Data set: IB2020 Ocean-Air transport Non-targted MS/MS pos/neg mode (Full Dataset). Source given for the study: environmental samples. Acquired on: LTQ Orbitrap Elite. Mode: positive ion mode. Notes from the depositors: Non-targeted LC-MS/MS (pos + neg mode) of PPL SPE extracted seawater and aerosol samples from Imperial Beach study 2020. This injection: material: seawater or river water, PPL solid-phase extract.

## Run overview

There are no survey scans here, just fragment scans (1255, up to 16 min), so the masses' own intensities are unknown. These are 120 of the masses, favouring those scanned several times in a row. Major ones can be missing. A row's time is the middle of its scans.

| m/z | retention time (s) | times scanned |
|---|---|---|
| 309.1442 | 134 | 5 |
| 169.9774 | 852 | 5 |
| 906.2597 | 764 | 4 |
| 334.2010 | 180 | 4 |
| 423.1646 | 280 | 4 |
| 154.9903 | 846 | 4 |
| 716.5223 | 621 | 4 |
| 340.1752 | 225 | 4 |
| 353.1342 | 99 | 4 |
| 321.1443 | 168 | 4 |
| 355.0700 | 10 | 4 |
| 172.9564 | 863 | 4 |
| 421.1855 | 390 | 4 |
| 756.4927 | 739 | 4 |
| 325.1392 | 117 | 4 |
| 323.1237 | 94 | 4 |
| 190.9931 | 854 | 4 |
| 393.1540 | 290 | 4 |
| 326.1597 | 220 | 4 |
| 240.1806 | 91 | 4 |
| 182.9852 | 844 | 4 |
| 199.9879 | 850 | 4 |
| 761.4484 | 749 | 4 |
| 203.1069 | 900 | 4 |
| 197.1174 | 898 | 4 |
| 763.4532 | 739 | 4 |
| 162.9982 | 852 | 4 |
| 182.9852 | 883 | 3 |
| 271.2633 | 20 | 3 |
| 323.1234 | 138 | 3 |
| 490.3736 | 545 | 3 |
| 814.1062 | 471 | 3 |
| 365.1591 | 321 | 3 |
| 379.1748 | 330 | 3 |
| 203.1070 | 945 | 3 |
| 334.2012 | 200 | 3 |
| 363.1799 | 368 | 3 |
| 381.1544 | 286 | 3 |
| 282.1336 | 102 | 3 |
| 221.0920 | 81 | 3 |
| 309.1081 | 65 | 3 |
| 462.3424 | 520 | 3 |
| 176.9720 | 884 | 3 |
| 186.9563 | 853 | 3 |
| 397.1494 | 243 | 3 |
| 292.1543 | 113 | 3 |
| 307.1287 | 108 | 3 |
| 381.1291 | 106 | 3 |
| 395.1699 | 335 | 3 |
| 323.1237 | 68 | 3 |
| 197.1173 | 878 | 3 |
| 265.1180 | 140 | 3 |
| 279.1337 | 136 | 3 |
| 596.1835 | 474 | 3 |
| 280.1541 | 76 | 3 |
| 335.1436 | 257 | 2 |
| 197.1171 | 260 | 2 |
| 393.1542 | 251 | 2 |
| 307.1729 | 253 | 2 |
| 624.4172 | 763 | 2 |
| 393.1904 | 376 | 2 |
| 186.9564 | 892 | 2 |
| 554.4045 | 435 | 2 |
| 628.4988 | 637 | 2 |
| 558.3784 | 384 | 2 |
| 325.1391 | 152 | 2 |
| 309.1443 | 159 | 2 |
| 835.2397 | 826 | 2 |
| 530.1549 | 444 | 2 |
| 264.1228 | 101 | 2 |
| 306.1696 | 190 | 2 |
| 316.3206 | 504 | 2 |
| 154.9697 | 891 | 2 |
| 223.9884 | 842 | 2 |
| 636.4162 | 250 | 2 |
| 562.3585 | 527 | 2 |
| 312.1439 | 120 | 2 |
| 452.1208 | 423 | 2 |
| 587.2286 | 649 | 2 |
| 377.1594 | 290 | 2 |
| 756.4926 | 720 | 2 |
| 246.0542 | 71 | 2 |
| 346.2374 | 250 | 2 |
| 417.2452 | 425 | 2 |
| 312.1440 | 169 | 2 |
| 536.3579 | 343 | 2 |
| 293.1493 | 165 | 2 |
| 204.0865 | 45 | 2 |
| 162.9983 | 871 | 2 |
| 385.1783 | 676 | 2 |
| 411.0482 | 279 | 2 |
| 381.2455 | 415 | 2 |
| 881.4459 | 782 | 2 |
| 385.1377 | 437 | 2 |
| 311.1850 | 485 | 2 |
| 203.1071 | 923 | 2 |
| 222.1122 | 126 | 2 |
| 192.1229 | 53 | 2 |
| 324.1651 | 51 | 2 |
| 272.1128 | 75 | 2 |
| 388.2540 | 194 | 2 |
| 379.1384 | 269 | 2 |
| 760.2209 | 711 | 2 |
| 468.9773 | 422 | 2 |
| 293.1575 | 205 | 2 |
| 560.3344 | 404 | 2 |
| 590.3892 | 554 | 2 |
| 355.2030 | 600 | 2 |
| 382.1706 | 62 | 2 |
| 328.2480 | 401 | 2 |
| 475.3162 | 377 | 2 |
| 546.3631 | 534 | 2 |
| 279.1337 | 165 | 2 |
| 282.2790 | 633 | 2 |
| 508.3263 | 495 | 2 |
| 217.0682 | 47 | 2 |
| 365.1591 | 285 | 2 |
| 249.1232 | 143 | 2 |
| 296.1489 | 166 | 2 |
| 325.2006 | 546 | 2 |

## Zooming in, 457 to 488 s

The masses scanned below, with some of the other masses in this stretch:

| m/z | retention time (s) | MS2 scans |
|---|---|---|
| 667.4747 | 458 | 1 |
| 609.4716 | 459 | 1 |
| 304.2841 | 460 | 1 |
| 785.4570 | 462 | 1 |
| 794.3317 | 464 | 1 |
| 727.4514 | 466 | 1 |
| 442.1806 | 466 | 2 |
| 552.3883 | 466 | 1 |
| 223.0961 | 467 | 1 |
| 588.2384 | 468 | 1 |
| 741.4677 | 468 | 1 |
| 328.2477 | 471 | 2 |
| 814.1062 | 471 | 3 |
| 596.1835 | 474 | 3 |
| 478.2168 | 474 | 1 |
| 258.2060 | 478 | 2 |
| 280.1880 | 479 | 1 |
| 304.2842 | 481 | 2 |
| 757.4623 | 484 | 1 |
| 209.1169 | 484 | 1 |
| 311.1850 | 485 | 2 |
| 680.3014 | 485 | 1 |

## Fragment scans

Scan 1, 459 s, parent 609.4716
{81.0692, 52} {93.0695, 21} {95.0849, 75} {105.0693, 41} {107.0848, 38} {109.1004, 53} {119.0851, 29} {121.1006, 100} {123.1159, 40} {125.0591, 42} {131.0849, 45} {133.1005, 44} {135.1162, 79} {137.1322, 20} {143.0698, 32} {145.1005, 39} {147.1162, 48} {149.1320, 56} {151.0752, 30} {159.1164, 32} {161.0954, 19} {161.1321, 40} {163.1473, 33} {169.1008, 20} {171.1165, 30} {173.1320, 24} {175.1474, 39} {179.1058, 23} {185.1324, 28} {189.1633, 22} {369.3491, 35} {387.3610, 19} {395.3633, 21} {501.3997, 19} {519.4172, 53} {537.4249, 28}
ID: Fragment formulas: 135.1162 C10H15+, 121.1006 C9H13+, 95.0849 C7H11+. Tentative composition C36H65O7+.

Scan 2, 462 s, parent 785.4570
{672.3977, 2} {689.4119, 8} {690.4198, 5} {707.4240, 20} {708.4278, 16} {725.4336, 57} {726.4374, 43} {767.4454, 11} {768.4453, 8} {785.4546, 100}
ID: Neutral losses: H2O to 767.4454, C2H4O2 to 725.4336.

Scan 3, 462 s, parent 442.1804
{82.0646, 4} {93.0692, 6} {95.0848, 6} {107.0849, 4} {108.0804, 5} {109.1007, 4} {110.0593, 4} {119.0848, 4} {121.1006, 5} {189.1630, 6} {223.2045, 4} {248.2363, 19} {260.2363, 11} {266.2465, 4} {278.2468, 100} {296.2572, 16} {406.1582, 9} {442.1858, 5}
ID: Fragments with one fitting formula: 108.0804 C7H10N+, 95.0848 C7H11+, 93.0692 C7H9+.

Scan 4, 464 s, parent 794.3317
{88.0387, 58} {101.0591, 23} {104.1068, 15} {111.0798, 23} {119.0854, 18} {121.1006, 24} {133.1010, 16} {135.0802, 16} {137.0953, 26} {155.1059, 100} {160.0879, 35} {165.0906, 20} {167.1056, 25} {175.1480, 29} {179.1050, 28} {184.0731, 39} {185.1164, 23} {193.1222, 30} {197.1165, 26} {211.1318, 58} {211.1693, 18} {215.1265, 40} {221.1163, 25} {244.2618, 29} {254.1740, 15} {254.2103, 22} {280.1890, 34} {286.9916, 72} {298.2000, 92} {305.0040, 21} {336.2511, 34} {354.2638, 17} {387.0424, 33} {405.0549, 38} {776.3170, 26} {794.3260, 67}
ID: Fragments with one fitting formula: 155.1059 C9H15O2+, 137.0953 C9H13O+, 121.1006 C9H13+, 111.0798 C7H11O+, 88.0387 C3H6NO2+.

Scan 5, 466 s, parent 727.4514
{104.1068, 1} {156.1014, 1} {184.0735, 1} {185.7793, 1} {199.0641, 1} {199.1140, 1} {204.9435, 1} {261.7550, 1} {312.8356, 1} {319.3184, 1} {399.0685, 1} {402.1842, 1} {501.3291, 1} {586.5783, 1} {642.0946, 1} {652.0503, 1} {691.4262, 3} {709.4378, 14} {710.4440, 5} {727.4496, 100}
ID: Neutral losses: H2O to 709.4378. Fragment formulas: 709.4378 C41H61N2O8+, 501.3291 C29H45N2O5+, 156.1014 C8H14NO2+, 104.1068 C5H14NO+. C41H63N2O9+; most likely C41H62N2O9 as [M+H]+. No structure assigned.

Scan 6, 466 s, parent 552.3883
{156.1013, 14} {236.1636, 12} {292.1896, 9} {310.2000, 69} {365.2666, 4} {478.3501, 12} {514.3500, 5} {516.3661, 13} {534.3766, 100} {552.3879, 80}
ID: Assigned ions: 534.3766 C31H52NO6+, 310.2000 C17H28NO4+. Tentative composition C31H54NO7+.

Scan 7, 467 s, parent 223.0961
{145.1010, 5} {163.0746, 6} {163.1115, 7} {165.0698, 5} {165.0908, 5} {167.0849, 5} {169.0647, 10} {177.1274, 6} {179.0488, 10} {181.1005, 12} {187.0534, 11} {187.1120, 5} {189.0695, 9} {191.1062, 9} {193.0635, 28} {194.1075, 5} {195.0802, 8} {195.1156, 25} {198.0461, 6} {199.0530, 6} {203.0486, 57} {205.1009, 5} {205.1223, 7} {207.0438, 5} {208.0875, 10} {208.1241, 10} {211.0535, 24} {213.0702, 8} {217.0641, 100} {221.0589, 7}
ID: Ion formula C12H15O4+; adduct and structure open. A better scan would help confirm this.

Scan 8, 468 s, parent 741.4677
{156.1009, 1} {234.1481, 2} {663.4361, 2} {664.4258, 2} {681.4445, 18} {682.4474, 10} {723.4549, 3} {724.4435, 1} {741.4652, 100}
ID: Neutral losses: H2O to 723.4549, C2H4O2 to 681.4445. Fragments with one fitting formula: 156.1009 C8H14NO2+.

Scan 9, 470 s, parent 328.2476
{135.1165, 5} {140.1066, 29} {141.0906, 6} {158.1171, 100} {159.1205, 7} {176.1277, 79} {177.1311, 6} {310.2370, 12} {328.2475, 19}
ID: Assigned product ions: 176.1277 C8H18NO3+, 158.1171 C8H16NO2+. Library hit: CC(C)CC1NC(=O)CCCCCCCC(C)OC(=O)CC1O; C18H33NO4; [M+H]+.

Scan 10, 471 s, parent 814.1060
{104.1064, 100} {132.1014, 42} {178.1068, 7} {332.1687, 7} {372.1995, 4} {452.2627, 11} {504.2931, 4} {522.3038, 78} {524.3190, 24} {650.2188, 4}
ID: Fragments with one fitting formula: 132.1014 C6H14NO2+, 104.1064 C5H14NO+.

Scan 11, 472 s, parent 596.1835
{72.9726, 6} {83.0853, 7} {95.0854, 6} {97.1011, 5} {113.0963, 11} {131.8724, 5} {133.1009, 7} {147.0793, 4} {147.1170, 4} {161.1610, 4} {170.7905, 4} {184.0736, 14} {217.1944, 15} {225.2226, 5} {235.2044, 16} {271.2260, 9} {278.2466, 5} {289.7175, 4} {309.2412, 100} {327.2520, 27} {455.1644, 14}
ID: Neutral losses: C2H8NO4P to 455.1644. Fragments with one fitting formula: 133.1009 C10H13+, 95.0854 C7H11+, 83.0853 C6H11+.

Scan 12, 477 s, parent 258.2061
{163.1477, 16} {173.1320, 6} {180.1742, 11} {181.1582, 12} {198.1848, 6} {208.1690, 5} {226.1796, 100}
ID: Peaks explained: 226.1796 C13H24NO2+, 181.1582 C12H21O+, 180.1742 C12H22N+, 163.1477 C12H19+. Ion formula C14H28NO3+; adduct and structure open. Class: Fatty Acyls.

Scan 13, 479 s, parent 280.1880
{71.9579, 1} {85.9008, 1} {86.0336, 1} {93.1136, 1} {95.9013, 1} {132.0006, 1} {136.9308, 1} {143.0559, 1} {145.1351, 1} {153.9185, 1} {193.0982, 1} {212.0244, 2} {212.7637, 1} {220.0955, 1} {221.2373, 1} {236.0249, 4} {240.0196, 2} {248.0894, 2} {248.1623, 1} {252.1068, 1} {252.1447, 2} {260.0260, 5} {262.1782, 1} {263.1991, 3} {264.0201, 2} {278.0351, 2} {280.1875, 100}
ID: Ion formula C14H27NNaO3+; adduct and structure open. Another ion of the same compound would help confirm this.

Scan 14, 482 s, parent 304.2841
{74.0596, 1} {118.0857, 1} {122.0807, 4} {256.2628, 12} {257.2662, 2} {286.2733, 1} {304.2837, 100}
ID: Neutral losses: H2O to 286.2733. Fragments: 286.2733 C17H36NO2+, 256.2628 C16H34NO+, 122.0807 C4H12NO3+, 118.0857 C5H12NO2+, 74.0596 C3H8NO+. Tentatively N,N-bis(2-hydroxyethyl)tridecan-1-amine oxide, CCCCCCCCCCCCC[N+]([O-])(CCO)CCO or a related isomer (C17H37NO3, [M+H]+). Class: Organonitrogen compounds.

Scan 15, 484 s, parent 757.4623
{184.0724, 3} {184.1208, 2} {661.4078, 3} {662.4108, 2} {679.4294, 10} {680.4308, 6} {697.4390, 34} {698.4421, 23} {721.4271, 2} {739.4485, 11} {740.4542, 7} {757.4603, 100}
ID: Neutral losses: H2O to 739.4485, C2H4O2 to 697.4390. Tentative composition C42H65N2O10+. A better scan would help confirm this.

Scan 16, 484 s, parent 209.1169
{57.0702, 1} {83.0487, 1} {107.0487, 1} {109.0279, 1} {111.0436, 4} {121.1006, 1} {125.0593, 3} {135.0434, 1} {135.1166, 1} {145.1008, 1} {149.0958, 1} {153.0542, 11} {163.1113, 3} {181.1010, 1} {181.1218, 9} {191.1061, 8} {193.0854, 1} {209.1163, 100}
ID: Ion formula C12H17O3+; adduct and structure open.

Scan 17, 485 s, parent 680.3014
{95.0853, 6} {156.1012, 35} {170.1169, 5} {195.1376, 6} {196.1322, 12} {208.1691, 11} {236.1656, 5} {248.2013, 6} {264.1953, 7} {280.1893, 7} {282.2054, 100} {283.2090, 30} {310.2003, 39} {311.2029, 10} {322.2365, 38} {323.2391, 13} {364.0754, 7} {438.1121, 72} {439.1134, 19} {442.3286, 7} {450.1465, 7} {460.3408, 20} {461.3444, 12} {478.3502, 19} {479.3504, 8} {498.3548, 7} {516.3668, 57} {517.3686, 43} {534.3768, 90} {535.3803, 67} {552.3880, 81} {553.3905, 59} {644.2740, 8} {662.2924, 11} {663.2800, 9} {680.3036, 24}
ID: Fragments with one fitting formula: 170.1169 C9H16NO2+, 156.1012 C8H14NO2+, 95.0853 C7H11+.

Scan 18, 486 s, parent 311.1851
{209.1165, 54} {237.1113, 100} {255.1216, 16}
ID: Fragment formulas: 255.1216 C13H19O5+, 237.1113 C13H17O4+, 209.1165 C12H17O3+. Tentative composition C17H27O5+.

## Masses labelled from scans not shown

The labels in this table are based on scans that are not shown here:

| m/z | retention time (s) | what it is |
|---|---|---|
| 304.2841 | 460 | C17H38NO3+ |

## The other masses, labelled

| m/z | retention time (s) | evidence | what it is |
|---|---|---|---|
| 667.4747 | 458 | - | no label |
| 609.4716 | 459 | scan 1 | tentatively C36H65O7+ |
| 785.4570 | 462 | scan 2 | no label |
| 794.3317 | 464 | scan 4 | no label |
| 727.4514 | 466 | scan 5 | probably C41H62N2O9 [M+H]+ |
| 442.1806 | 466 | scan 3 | no label |
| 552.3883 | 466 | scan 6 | tentatively C31H54NO7+ |
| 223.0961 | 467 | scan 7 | probably C12H15O4+ |
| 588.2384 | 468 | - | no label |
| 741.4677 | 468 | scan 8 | no label |
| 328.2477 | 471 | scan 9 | putatively CC(C)CC1NC(=O)CCCCCCCC(C)OC(=O)CC1O, C18H33NO4 [M+H]+ |
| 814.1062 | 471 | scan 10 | no label |
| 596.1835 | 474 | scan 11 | no label |
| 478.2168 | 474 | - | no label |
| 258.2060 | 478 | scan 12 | C14H28NO3+ |
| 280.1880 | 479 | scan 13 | probably C14H27NNaO3+ |
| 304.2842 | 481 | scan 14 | tentatively N,N-bis(2-hydroxyethyl)tridecan-1-amine oxide or an isomer, C17H37NO3 [M+H]+, usually a lab contaminant |
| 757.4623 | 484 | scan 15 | tentatively C42H65N2O10+ |
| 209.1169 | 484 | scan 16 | C12H17O3+ |
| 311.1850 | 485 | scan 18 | tentatively C17H27O5+ |
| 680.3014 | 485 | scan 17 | no label |